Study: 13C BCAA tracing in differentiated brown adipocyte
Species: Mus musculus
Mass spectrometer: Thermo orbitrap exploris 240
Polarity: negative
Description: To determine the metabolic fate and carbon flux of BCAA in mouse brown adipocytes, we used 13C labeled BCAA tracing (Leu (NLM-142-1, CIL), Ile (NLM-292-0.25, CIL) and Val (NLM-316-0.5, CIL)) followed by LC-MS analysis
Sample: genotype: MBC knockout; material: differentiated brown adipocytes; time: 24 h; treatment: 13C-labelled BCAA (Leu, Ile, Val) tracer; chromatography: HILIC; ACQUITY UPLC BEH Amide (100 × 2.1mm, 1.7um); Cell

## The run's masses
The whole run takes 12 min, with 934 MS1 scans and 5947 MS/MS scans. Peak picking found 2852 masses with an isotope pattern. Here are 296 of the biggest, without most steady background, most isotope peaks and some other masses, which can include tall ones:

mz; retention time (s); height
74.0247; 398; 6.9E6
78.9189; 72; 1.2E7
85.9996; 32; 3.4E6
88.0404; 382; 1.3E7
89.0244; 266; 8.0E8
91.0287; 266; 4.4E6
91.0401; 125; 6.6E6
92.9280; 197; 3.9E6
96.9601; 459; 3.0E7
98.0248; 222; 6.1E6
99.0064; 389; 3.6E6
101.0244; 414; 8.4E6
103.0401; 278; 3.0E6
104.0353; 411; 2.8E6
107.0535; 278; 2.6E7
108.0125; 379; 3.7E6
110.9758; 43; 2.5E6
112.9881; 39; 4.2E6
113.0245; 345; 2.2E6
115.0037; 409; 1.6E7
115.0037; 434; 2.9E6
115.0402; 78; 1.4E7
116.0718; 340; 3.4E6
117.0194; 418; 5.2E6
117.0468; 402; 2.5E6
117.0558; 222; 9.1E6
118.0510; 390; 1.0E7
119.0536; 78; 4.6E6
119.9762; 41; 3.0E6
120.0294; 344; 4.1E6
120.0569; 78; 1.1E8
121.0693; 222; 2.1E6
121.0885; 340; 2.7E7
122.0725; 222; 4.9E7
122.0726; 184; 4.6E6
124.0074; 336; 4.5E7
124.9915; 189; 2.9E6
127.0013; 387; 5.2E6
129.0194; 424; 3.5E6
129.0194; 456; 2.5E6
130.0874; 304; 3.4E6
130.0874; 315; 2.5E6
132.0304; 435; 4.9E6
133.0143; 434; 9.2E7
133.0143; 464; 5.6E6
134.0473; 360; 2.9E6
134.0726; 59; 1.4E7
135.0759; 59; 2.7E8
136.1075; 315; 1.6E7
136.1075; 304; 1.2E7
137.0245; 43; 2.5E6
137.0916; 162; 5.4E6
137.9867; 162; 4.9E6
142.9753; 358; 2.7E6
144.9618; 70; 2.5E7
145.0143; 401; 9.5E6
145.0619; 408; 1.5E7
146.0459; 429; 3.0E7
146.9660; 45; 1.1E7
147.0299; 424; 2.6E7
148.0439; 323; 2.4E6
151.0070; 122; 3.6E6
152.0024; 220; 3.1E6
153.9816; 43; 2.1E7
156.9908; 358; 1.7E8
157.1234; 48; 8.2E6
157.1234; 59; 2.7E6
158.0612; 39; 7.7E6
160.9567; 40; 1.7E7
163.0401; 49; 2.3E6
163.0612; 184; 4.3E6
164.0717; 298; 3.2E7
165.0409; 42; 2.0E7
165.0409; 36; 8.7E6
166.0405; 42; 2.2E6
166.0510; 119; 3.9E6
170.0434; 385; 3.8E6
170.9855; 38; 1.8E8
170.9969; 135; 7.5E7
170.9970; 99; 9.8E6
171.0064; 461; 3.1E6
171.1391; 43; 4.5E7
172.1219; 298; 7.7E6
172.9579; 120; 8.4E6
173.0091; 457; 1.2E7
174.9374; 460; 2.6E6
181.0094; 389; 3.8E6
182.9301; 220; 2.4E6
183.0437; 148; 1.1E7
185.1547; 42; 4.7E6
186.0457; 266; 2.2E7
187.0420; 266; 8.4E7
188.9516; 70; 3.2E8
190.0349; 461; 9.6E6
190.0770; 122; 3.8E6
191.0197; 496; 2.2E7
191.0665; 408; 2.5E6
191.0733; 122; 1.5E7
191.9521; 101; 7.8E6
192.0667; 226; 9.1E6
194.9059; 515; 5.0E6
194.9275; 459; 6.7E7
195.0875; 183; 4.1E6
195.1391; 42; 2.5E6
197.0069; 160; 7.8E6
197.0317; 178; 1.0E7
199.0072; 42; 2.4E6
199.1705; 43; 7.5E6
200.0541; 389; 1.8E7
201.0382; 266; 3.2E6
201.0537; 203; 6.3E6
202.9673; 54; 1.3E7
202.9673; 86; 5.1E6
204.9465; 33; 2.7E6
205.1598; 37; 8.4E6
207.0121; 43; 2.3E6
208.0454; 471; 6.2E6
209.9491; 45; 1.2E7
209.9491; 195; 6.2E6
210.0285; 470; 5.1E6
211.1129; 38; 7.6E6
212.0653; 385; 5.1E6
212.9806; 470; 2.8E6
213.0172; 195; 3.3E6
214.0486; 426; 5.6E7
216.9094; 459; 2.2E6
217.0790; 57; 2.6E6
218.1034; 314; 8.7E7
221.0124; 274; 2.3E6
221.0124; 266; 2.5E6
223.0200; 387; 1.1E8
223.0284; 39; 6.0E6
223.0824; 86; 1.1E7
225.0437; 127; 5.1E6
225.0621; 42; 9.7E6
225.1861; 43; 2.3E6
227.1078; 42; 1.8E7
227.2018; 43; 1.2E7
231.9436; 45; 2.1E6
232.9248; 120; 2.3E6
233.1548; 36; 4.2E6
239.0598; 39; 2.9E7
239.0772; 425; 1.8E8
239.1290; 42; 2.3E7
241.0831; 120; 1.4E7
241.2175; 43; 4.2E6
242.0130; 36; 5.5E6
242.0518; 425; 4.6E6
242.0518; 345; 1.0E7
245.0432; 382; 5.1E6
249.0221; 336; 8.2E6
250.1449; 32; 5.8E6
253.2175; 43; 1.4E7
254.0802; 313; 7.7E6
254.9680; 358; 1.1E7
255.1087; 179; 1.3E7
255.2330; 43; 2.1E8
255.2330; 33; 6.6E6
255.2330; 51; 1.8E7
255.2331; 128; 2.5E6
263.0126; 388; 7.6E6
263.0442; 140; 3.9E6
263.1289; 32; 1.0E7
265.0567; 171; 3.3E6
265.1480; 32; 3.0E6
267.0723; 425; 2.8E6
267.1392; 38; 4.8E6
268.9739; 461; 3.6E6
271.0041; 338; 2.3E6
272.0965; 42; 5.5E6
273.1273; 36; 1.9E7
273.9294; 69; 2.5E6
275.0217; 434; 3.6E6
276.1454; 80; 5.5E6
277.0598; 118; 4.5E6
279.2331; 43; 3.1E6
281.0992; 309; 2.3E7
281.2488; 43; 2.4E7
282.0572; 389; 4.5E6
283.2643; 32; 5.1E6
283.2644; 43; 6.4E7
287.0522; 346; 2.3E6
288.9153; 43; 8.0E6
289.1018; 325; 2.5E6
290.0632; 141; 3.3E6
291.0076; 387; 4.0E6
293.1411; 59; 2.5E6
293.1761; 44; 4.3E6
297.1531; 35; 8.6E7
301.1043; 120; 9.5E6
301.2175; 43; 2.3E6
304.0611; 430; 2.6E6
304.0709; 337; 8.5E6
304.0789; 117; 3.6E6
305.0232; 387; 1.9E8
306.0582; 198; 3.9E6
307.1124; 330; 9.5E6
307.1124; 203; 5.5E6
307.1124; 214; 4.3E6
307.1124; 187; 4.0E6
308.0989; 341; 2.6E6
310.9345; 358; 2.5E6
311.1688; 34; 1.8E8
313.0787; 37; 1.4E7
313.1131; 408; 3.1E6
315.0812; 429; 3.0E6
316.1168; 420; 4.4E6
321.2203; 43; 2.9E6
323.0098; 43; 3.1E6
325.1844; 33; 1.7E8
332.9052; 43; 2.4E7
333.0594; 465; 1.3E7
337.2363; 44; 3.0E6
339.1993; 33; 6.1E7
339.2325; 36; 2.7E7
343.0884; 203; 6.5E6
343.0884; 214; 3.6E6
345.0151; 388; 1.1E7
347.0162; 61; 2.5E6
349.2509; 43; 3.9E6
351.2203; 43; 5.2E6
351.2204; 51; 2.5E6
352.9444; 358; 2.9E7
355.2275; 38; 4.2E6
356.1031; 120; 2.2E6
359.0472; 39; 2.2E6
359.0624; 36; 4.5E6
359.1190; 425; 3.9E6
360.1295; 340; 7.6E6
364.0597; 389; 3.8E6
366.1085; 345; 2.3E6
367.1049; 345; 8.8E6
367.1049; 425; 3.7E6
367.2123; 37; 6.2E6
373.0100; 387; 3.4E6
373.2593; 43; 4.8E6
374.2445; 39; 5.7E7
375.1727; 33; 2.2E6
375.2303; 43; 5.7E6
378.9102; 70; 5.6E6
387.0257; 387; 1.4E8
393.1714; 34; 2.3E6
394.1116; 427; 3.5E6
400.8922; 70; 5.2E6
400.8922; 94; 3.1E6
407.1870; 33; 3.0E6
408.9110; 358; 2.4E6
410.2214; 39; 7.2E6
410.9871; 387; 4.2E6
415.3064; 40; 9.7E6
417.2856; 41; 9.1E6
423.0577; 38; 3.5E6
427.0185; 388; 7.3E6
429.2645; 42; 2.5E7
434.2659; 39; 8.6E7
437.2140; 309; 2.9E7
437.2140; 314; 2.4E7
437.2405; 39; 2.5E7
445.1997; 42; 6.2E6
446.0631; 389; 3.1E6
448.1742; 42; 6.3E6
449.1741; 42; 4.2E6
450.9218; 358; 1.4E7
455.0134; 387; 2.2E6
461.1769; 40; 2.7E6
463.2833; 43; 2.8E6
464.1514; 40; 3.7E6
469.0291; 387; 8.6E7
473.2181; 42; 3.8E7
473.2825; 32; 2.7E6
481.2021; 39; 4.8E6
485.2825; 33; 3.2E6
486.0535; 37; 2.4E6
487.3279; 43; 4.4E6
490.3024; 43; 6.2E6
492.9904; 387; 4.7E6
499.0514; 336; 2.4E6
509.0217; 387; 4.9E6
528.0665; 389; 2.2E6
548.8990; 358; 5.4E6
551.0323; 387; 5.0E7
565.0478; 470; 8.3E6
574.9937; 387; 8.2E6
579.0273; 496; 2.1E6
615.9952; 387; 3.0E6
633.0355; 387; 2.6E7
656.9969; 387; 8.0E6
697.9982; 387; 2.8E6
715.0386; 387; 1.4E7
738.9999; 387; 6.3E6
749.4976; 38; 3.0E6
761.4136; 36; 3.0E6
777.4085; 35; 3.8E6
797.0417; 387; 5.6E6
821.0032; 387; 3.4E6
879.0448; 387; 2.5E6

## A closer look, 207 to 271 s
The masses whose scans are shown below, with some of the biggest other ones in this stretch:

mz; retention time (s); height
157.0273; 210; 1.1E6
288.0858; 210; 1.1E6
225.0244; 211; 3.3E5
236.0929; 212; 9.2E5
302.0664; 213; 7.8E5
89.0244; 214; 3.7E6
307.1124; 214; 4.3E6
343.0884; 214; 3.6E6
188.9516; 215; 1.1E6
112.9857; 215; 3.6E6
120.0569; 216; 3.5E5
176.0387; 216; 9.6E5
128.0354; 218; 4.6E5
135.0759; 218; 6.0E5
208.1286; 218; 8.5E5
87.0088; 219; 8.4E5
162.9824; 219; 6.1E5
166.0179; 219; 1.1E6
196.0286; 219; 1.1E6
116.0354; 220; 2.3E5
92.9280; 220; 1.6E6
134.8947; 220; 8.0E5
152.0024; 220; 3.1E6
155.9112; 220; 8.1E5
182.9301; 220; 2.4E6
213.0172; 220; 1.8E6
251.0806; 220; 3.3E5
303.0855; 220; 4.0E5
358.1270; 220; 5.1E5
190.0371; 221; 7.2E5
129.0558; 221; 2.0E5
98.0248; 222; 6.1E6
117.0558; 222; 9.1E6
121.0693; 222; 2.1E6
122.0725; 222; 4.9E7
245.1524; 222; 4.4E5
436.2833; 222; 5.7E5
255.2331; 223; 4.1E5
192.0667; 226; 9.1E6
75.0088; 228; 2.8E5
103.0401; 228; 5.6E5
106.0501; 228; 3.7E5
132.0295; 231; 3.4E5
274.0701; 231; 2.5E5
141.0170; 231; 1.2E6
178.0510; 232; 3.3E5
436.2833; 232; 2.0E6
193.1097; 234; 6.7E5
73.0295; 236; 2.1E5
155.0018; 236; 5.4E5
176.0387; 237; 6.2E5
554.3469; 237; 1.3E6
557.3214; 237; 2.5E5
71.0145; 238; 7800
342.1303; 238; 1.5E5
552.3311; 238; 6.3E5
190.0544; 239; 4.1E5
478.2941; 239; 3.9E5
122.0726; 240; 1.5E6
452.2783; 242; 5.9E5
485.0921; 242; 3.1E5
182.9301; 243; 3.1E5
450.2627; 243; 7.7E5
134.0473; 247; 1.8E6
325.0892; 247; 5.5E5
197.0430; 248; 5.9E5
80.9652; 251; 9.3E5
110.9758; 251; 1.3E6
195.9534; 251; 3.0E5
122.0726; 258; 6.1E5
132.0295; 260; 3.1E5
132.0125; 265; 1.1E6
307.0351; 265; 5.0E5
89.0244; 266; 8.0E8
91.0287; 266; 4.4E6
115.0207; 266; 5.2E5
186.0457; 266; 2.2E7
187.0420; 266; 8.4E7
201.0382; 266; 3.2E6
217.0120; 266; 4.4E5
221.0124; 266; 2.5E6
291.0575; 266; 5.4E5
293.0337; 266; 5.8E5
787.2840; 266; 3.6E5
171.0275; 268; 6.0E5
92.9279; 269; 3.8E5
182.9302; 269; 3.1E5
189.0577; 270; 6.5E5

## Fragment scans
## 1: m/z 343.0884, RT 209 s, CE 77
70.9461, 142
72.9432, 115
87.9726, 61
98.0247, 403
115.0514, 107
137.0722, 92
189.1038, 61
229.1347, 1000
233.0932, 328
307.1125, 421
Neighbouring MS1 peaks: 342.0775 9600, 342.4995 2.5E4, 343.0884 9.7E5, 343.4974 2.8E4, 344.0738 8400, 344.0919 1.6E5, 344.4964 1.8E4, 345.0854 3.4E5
[M+Cl]- of C15H20N2O3S, probably benzylpenilloic acid, CC1(C)SC(CNC(=O)Cc2ccccc2)NC1C(=O)O. Another ion of the same compound would help confirm this.
Peaks: m/z 307.1125 C15H19N2O3S- (loss of HCl) | m/z 233.0932 C12H13N2O3- | m/z 229.1347 C14H17N2O- | m/z 189.1038 C11H13N2O- | m/z 137.0722 C7H9N2O- | m/z 115.0514 C4H7N2O2- | m/z 98.0247 C4H4NO2-

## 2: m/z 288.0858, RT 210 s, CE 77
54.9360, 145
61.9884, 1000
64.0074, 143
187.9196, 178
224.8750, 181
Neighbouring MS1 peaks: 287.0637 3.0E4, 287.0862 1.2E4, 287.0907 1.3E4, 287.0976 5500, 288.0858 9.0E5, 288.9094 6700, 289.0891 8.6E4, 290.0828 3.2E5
Ranked ion formulas (unconfirmed): C9H19ClNO7- 0.32.

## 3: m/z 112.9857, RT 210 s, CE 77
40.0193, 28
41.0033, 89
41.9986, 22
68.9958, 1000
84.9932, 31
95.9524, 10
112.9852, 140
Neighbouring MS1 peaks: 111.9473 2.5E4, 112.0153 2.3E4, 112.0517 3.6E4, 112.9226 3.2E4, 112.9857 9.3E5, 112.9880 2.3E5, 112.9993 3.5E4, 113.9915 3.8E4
[M-H]- of C2HF3O2, probably Trifluoroacetic acid, O=C(O)C(F)(F)F. Likely class: Carboxylic acids and derivatives. A better scan would help confirm this.
Peaks: m/z 112.9852 C2F3O2- precursor | m/z 68.9958 CF3- (loss of CO2)
Candidates for C2HF3O2 [M-H]-, with the chance of each: Trifluoroacetic acid, O=C(O)C(F)(F)F 78% | other 22%

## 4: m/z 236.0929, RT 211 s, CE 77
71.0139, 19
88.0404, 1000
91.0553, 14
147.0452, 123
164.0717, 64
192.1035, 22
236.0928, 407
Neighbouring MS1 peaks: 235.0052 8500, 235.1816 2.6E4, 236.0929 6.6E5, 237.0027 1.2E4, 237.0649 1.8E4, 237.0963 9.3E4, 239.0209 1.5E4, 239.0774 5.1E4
N-lactoyl-phenylalanine, C12H15NO4, [M-H]-, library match (level 2). SMILES CC(O)C(O)=NC(Cc1ccccc1)C(=O)O. Class: Carboxylic acids and derivatives.
Peaks: m/z 236.0928 C12H14NO4- precursor | m/z 192.1035 C11H14NO2- (loss of CO2) | m/z 164.0717 C9H10NO2- (loss of C3H4O2) | m/z 147.0452 C9H7O2- (loss of C3H7NO2) | m/z 88.0404 C3H6NO2- | m/z 71.0139 C3H3O2-

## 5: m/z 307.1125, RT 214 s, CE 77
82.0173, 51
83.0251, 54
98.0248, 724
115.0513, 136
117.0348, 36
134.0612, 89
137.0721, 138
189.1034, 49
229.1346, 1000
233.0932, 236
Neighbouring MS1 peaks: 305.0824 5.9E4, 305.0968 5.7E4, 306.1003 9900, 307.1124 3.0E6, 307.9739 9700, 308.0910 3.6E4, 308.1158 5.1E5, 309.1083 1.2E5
Comes out with scan 1, and together they fit one molecule, C15H20N2O3S, as [M+Cl]- there and [M-H]- here. The ion is then C15H19N2O3S-.
Peaks: m/z 233.0932 C12H13N2O3- (loss of C3H6S) | m/z 229.1346 C14H17N2O- (loss of CH2O2S) | m/z 189.1034 C11H13N2O- | m/z 137.0721 C7H9N2O- | m/z 134.0612 C8H8NO- | m/z 115.0513 C4H7N2O2- | m/z 98.0248 C4H4NO2- | m/z 83.0251 C3H3N2O-

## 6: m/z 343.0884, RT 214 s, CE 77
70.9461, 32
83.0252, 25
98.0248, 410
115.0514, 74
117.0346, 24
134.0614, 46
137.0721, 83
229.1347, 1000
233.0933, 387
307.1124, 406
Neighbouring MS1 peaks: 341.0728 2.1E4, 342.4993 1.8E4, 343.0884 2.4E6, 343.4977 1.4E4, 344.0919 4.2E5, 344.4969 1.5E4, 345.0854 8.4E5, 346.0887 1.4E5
[M+Cl]- of C15H20N2O3S, probably benzylpenilloic acid, CC1(C)SC(CNC(=O)Cc2ccccc2)NC1C(=O)O. Another ion of the same compound would help confirm this.
Peaks: m/z 307.1124 C15H19N2O3S- (loss of HCl) | m/z 233.0933 C12H13N2O3- | m/z 229.1347 C14H17N2O- | m/z 137.0721 C7H9N2O- | m/z 134.0614 C8H8NO- | m/z 115.0514 C4H7N2O2- | m/z 98.0248 C4H4NO2-

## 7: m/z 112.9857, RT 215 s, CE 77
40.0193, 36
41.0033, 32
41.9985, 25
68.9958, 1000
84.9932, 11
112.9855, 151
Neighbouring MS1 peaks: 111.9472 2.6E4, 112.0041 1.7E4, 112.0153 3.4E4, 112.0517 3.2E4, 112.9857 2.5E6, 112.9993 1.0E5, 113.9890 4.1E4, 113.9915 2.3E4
[M-H]- of C2HF3O2, probably Trifluoroacetic acid, O=C(O)C(F)(F)F. Likely class: Carboxylic acids and derivatives.
Peaks: m/z 112.9855 C2F3O2- precursor | m/z 68.9958 CF3- (loss of CO2)
Candidates for C2HF3O2 [M-H]-, with the chance of each: Trifluoroacetic acid, O=C(O)C(F)(F)F 82% | other 18%

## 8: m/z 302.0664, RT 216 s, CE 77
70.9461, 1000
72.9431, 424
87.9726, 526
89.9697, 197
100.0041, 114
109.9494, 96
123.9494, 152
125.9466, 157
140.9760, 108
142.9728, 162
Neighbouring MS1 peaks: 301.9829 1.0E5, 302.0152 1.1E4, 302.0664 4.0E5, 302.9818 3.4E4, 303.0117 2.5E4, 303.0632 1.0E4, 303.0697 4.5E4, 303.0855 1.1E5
Reads as inorganic or metal-containing ion.

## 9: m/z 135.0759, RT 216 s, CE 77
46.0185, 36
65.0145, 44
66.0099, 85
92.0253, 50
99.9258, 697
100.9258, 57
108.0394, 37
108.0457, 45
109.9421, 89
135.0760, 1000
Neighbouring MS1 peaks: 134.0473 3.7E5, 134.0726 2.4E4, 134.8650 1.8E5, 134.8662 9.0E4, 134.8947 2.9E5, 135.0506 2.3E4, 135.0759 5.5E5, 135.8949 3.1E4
Not annotated. The spectrum may be mixed.

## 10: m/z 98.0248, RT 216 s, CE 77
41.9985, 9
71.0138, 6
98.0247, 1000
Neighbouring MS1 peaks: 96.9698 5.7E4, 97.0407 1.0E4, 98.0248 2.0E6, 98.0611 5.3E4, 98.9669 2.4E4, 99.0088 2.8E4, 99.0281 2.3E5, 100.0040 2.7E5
C4H4NO2-; most likely C4H5NO2 as [M-H]-. No structure assigned.
Peaks: m/z 98.0247 C4H4NO2- precursor | m/z 71.0138 C3H3O2- (loss of HCN) | m/z 41.9985 CNO- (loss of C3H4O)

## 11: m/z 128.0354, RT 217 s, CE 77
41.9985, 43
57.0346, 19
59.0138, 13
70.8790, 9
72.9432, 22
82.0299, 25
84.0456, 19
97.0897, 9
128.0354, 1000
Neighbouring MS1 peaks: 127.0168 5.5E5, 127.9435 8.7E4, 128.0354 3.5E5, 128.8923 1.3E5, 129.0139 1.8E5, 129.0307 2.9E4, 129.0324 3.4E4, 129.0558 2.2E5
Ion formula C5H6NO3-; adduct and structure open.
Peaks: m/z 128.0354 C5H6NO3- precursor | m/z 84.0456 C4H6NO- (loss of CO2) | m/z 82.0299 C4H4NO- (loss of CH2O2) | m/z 59.0138 C2H3O2- (loss of C3H3NO) | m/z 57.0346 C3H5O- (loss of C2HNO2) | m/z 41.9985 CNO- (loss of C4H6O2)

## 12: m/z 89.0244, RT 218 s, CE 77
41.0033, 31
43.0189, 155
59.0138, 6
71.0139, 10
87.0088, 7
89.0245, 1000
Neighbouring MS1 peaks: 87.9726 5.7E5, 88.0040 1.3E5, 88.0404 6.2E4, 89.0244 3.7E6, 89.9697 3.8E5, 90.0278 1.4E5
Ion formula C3H5O3-; adduct and structure open.
Peaks: m/z 89.0245 C3H5O3- precursor | m/z 71.0139 C3H3O2- (loss of H2O) | m/z 43.0189 C2H3O- (loss of CH2O2) | m/z 41.0033 C2HO- (loss of CH4O2)

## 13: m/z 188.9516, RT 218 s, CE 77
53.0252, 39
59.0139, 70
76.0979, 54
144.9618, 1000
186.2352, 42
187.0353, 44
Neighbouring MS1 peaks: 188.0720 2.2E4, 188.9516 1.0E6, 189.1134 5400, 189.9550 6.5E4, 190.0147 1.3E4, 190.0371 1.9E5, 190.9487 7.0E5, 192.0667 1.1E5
C7H3Cl2O2-; most likely C7H4Cl2O2 as [M-H]-. No structure assigned. Likely class: Benzene and substituted derivatives.
Peaks: m/z 144.9618 C6H3Cl2- (loss of CO2)
Candidates for C7H4Cl2O2 [M-H]-, with the chance of each: 2,4-Dichlorobenzoic acid, O=C(O)c1ccc(Cl)cc1Cl 49% | 3,4-dichlorobenzoic acid, O=C(O)c1ccc(Cl)c(Cl)c1 10% | 2,5-dichlorobenzoic acid, O=C(O)c1cc(Cl)ccc1Cl 10% | other 31%

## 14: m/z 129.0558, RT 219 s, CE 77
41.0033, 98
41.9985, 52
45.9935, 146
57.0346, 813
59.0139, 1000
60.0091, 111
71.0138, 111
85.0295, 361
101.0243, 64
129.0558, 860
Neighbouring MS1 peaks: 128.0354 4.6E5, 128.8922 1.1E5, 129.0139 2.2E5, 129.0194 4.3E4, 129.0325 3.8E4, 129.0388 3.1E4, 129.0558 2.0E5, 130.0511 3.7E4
C6H9O3-; most likely C6H10O3 as [M-H]-. No structure assigned.
Peaks: m/z 129.0558 C6H9O3- precursor | m/z 101.0243 C4H5O3- (loss of C2H4) | m/z 85.0295 C4H5O2- (loss of C2H4O) | m/z 71.0138 C3H3O2- (loss of C3H6O) | m/z 59.0139 C2H3O2- (loss of C4H6O) | m/z 57.0346 C3H5O- (loss of C3H4O2) | m/z 41.0033 C2HO- (loss of C4H8O2)
Candidates for C6H10O3 [M-H]-, with the chance of each: 4-Acetylbutyric acid, CC(=O)CCCC(=O)O 42% | 6-hydroxyhexane-2,4-dione, CC(=O)CC(=O)CCO 6% | 3-Oxobutyl acetate, CC(=O)CCOC(C)=O 4% | other 48%

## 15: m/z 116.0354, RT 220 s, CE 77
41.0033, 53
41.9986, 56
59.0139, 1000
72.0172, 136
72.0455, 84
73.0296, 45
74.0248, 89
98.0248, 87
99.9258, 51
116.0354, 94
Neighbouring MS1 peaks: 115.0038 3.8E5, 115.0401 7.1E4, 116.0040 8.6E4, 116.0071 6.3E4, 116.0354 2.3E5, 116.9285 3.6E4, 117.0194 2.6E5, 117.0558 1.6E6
C4H6NO3-; most likely C4H7NO3 as [M-H]-. No structure assigned.
Peaks: m/z 116.0354 C4H6NO3- precursor | m/z 98.0248 C4H4NO2- (loss of H2O) | m/z 74.0248 C2H4NO2- (loss of C2H2O) | m/z 73.0296 C3H5O2- (loss of HNCO) | m/z 72.0455 C3H6NO- (loss of CO2) | m/z 59.0139 C2H3O2- (loss of C2H3NO) | m/z 41.9986 CNO- (loss of C3H6O2) | m/z 41.0033 C2HO- (loss of C2H5NO2)

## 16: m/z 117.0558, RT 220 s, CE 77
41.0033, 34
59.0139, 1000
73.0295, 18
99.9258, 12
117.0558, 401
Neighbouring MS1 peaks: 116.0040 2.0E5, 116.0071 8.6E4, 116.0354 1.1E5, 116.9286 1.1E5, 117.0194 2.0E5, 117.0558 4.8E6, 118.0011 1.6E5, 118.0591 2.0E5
Ion formula C5H9O3-; adduct and structure open.
Peaks: m/z 117.0558 C5H9O3- precursor | m/z 59.0139 C2H3O2- (loss of C3H6O)

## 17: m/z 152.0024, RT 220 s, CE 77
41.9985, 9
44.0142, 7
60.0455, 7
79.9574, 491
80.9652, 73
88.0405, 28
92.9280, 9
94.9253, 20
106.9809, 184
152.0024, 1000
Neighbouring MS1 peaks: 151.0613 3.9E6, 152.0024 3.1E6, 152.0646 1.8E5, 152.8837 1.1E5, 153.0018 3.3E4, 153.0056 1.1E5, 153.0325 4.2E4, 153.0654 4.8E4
Ion formula C3H6NO4S-; adduct and structure open. Likely class: Organic sulfonic acids and derivatives.
Peaks: m/z 152.0024 C3H6NO4S- precursor | m/z 106.9809 C2H3O3S- (loss of CH3NO) | m/z 88.0405 C3H6NO2- (loss of O2S) | m/z 80.9652 HO3S- (loss of C3H5NO)

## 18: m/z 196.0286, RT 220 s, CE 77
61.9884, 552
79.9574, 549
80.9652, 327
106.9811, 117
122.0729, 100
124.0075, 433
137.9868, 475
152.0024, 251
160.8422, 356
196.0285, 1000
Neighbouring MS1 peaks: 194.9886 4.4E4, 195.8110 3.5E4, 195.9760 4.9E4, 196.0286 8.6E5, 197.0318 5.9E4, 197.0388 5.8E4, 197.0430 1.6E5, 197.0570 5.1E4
Ion formula C5H10NO5S-; adduct and structure open. A better scan would help confirm this.
Peaks: m/z 196.0285 C5H10NO5S- precursor | m/z 152.0024 C3H6NO4S- (loss of C2H4O) | m/z 137.9868 C2H4NO4S- (loss of C3H6O) | m/z 124.0075 C2H6NO3S- (loss of C3H4O2) | m/z 106.9811 C2H3O3S- (loss of C3H7NO2) | m/z 80.9652 HO3S-

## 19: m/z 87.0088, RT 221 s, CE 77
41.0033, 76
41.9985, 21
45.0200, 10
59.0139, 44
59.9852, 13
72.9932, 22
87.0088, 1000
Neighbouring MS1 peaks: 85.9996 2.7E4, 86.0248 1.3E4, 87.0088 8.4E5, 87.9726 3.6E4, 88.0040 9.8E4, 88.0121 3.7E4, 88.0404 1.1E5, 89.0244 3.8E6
Ion formula C3H3O3-; adduct and structure open.
Peaks: m/z 87.0088 C3H3O3- precursor | m/z 72.9932 C2HO3- (loss of CH2) | m/z 59.0139 C2H3O2- (loss of CO) | m/z 41.0033 C2HO- (loss of CH2O2)

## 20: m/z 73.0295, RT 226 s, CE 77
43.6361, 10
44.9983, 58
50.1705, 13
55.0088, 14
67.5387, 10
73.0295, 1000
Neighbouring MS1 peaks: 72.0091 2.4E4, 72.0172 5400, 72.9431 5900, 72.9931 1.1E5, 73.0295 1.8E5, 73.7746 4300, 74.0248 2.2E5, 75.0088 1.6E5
Ion formula C3H5O2-; adduct and structure open.
Peaks: m/z 73.0295 C3H5O2- precursor | m/z 44.9983 CHO2- (loss of C2H4)
Candidates, with the chance of each: propionate, CCC(=O)O as [M-H]- 10% | Hydroxyacetone, CC(=O)CO as [M-H]- 5% | Glycerol, OCC(O)CO as [M-H-H2O]- 3% | Methyl acetate, COC(C)=O as [M-H]- 3% | other 79%

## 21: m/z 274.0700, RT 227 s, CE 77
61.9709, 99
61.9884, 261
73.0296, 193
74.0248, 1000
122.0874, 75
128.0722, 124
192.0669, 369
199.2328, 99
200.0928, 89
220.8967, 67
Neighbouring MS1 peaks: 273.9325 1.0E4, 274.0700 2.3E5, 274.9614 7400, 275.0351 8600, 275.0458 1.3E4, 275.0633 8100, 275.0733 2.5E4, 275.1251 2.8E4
Ranked ion formulas (unconfirmed): C12H11F3NO3- 0.30. Fragments with one fitting formula: 128.0722 C6H10NO2-, 74.0248 C2H4NO2-, 73.0296 C3H5O2-.

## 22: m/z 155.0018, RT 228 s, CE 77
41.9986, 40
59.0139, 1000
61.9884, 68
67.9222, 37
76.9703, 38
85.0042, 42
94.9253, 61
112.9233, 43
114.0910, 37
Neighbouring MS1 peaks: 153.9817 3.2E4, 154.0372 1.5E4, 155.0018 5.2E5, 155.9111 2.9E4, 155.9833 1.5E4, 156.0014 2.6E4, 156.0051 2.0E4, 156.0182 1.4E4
Ion formula probably C3H7O5S-. A better scan would help confirm this.
Peaks: m/z 59.0139 C2H3O2- (loss of CH4O3S)

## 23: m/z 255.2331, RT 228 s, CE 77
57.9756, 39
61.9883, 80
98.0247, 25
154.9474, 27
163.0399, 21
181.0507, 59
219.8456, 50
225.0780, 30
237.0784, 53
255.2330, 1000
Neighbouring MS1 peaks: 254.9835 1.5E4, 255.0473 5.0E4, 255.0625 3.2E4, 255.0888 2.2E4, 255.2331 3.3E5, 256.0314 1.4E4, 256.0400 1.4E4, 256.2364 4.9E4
Ion formula probably C16H31O2-.

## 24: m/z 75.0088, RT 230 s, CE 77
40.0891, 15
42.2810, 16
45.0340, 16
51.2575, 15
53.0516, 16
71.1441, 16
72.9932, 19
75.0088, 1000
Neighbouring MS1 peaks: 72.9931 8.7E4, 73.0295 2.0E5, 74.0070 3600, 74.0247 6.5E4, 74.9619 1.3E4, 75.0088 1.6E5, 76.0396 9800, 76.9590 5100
C2H3O3-; most likely C2H4O3 as [M-H]-. No structure assigned.

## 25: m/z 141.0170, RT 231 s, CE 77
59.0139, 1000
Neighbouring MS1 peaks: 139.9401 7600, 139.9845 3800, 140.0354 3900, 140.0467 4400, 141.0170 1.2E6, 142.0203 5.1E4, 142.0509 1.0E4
Ion formula probably C4H6NaO4-. Another ion of the same compound would help confirm this.
Peaks: m/z 59.0139 C2H3O2- (loss of C2H3NaO2)

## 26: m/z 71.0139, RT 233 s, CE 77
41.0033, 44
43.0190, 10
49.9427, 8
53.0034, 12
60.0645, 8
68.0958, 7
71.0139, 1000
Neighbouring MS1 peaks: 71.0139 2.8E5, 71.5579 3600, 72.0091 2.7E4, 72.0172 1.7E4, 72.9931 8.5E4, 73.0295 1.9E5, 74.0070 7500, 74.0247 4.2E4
Ion formula C3H3O2-; adduct and structure open. Possibly formed in the source.
Peaks: m/z 71.0139 C3H3O2- precursor | m/z 53.0034 C3HO- (loss of H2O) | m/z 43.0190 C2H3O- (loss of CO) | m/z 41.0033 C2HO- (loss of CH2O)

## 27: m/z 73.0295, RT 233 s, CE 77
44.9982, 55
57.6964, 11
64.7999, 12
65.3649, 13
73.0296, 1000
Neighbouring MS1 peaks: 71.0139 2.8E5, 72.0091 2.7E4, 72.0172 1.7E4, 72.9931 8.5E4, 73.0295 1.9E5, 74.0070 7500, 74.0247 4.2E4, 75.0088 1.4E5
Ion formula C3H5O2-; adduct and structure open. A better scan would help confirm this.
Peaks: m/z 73.0296 C3H5O2- precursor | m/z 44.9982 CHO2- (loss of C2H4)
Candidates for C3H6O2 [M-H]-, with the chance of each: propionate, CCC(=O)O 26% | other 74%

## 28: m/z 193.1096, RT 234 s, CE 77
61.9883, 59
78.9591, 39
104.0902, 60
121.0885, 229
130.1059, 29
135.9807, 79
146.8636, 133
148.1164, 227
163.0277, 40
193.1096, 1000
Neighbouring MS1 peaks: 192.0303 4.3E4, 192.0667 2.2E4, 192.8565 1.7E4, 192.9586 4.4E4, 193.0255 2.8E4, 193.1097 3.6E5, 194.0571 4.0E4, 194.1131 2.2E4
Not annotated.

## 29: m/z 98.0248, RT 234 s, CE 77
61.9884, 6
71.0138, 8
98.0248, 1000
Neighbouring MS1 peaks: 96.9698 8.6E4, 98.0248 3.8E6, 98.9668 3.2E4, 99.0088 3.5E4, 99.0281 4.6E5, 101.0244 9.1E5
Ion formula C4H4NO2-; adduct and structure open.
Peaks: m/z 98.0248 C4H4NO2- precursor | m/z 71.0138 C3H3O2- (loss of HCN)

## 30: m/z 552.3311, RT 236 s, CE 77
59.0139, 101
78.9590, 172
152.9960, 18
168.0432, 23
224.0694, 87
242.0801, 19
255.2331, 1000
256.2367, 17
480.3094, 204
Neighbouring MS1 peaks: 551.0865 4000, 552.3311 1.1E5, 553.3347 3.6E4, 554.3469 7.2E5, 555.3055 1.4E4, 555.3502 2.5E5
Tentatively the lipid PC 18:0;O (C26H52NO9P, [M-H]-).
Peaks: m/z 480.3094 C23H47NO7P- (loss of C3H4O2) | m/z 255.2331 C16H31O2- | m/z 224.0694 C7H15NO5P- | m/z 78.9590 O3P- | m/z 59.0139 C2H3O2-

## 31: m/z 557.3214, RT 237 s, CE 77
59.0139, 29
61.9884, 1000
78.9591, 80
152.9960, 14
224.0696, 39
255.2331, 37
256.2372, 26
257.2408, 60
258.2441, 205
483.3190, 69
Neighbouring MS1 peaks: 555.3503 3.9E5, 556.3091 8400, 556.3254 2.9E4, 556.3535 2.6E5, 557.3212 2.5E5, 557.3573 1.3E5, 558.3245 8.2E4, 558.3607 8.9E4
Ranked ion formulas (unconfirmed): C24H50N2O10P- 0.09.

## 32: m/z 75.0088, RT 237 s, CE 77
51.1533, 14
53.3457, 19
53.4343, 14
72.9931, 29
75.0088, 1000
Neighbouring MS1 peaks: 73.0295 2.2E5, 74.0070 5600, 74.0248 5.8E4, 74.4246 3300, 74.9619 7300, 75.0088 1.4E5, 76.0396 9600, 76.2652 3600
Ion formula C2H3O3-; adduct and structure open. A better scan would help confirm this.

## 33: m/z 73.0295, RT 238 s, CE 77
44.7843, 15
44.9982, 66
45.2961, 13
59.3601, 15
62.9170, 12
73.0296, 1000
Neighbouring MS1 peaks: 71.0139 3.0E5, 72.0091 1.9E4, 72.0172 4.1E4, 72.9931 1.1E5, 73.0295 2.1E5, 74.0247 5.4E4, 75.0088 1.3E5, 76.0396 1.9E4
Ion formula C3H5O2-; adduct and structure open.
Peaks: m/z 73.0296 C3H5O2- precursor | m/z 44.9982 CHO2- (loss of C2H4)
Candidates, with the chance of each: propionate, CCC(=O)O as [M-H]- 10% | Hydroxyacetone, CC(=O)CO as [M-H]- 4% | Methyl acetate, COC(C)=O as [M-H]- 3% | Glycerol, OCC(O)CO as [M-H-H2O]- 3% | other 80%

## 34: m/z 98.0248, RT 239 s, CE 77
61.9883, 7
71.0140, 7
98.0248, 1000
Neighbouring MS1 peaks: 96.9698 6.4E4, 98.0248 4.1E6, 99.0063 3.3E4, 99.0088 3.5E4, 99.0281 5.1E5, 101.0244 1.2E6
Ion formula C4H4NO2-; adduct and structure open.
Peaks: m/z 98.0248 C4H4NO2- precursor | m/z 71.0140 C3H3O2- (loss of HCN)

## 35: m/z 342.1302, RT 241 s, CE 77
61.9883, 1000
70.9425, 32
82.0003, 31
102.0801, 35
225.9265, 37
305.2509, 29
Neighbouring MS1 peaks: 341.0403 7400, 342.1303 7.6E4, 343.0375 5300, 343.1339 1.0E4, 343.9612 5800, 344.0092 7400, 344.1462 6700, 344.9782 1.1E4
Ranked ion formulas (unconfirmed): C14H20N3O7- 0.21.

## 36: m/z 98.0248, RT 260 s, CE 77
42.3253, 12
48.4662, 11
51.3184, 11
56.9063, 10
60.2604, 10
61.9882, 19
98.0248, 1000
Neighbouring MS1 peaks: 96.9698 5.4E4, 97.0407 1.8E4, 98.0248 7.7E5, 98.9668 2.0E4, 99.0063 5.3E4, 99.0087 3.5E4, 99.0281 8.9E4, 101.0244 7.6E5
Ion formula C4H4NO2-; adduct and structure open. A better scan would help confirm this.

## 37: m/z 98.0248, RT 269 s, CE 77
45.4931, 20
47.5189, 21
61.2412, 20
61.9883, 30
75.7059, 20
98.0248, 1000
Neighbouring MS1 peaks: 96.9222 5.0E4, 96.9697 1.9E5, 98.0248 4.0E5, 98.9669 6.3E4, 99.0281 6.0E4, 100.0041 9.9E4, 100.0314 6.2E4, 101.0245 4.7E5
Ion formula C4H4NO2-; adduct and structure open. A better scan would help confirm this.

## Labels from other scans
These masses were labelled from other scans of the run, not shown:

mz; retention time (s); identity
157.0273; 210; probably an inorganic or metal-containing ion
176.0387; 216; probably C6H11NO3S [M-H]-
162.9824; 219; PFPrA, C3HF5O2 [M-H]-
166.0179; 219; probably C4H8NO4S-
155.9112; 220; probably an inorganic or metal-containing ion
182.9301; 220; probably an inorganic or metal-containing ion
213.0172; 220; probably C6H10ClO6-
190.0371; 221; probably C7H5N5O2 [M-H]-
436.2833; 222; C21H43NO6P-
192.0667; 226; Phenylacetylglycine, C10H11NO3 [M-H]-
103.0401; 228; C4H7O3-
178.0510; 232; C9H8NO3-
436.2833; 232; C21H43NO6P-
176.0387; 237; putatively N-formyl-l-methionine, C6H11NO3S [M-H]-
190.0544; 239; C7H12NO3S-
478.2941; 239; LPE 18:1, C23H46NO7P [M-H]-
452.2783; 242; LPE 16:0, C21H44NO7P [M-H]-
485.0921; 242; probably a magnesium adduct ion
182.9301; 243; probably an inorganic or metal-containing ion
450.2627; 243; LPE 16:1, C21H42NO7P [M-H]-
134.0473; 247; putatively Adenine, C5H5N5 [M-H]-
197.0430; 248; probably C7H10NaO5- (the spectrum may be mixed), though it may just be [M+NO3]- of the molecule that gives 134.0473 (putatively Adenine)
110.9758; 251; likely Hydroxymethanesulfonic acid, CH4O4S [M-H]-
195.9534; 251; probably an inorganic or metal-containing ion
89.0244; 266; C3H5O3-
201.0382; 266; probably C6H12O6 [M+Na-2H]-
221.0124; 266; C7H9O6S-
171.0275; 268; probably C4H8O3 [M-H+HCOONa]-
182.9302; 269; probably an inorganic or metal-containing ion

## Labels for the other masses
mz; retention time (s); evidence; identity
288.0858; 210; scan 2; not assigned
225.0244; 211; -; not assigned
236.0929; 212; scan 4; putatively N-lactoyl-phenylalanine, C12H15NO4 [M-H]-
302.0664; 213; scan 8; probably an inorganic or metal-containing ion
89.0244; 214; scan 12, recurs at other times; C3H5O3- (perhaps background, or a peak's tail)
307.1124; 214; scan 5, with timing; probably [M-H]- of the molecule that gives 343.0884 (likely benzylpenilloic acid)
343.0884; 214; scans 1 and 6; likely benzylpenilloic acid, C15H20N2O3S [M+Cl]-
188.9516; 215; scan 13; probably C7H4Cl2O2 [M-H]-
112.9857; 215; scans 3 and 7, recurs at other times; likely Trifluoroacetic acid, C2HF3O2 [M-H]-, usually a lab contaminant (perhaps background, or a peak's tail)
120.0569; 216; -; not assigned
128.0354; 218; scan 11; C5H6NO3-
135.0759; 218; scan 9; not assigned
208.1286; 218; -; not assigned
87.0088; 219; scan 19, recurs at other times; C3H3O3- (perhaps background, or a peak's tail)
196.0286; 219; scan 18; probably C5H10NO5S-
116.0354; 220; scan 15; probably C4H7NO3 [M-H]-
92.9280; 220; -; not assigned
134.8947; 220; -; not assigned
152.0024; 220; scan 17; C3H6NO4S-
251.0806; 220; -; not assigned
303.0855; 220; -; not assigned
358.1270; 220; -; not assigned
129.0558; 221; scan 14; probably C6H10O3 [M-H]-
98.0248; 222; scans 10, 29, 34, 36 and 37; probably C4H5NO2 [M-H]-
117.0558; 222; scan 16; C5H9O3-
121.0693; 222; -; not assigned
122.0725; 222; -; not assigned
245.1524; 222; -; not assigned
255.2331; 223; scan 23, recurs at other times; tentatively C16H31O2- (perhaps background, or a peak's tail)
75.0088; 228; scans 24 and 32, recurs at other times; probably C2H4O3 [M-H]- (perhaps background, or a peak's tail)
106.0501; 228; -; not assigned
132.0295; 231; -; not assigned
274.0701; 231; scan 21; not assigned
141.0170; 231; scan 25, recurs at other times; tentatively C4H6NaO4- (perhaps background, or a peak's tail)
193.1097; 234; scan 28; not assigned
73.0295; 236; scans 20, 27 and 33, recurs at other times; C3H5O2- (perhaps background, or a peak's tail)
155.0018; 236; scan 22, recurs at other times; tentatively C3H7O5S- (perhaps background, or a peak's tail)
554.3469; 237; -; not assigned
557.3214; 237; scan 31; not assigned
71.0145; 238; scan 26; C3H3O2-
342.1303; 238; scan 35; not assigned
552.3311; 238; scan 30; tentatively PC 18:0;O, C26H52NO9P [M-H]-
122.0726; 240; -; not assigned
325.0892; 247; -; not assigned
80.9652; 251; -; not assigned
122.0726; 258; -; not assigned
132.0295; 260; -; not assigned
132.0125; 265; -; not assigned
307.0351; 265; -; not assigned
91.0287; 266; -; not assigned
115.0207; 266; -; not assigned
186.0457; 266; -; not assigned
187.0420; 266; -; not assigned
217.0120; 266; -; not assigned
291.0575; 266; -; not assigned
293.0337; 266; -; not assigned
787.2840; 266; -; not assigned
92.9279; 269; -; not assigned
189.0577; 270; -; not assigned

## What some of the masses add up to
- At 214 s, 2 masses probably come from one molecule, likely benzylpenilloic acid (C15H20N2O3S): 343.0884 [M+Cl]- and 307.1124 [M-H]-.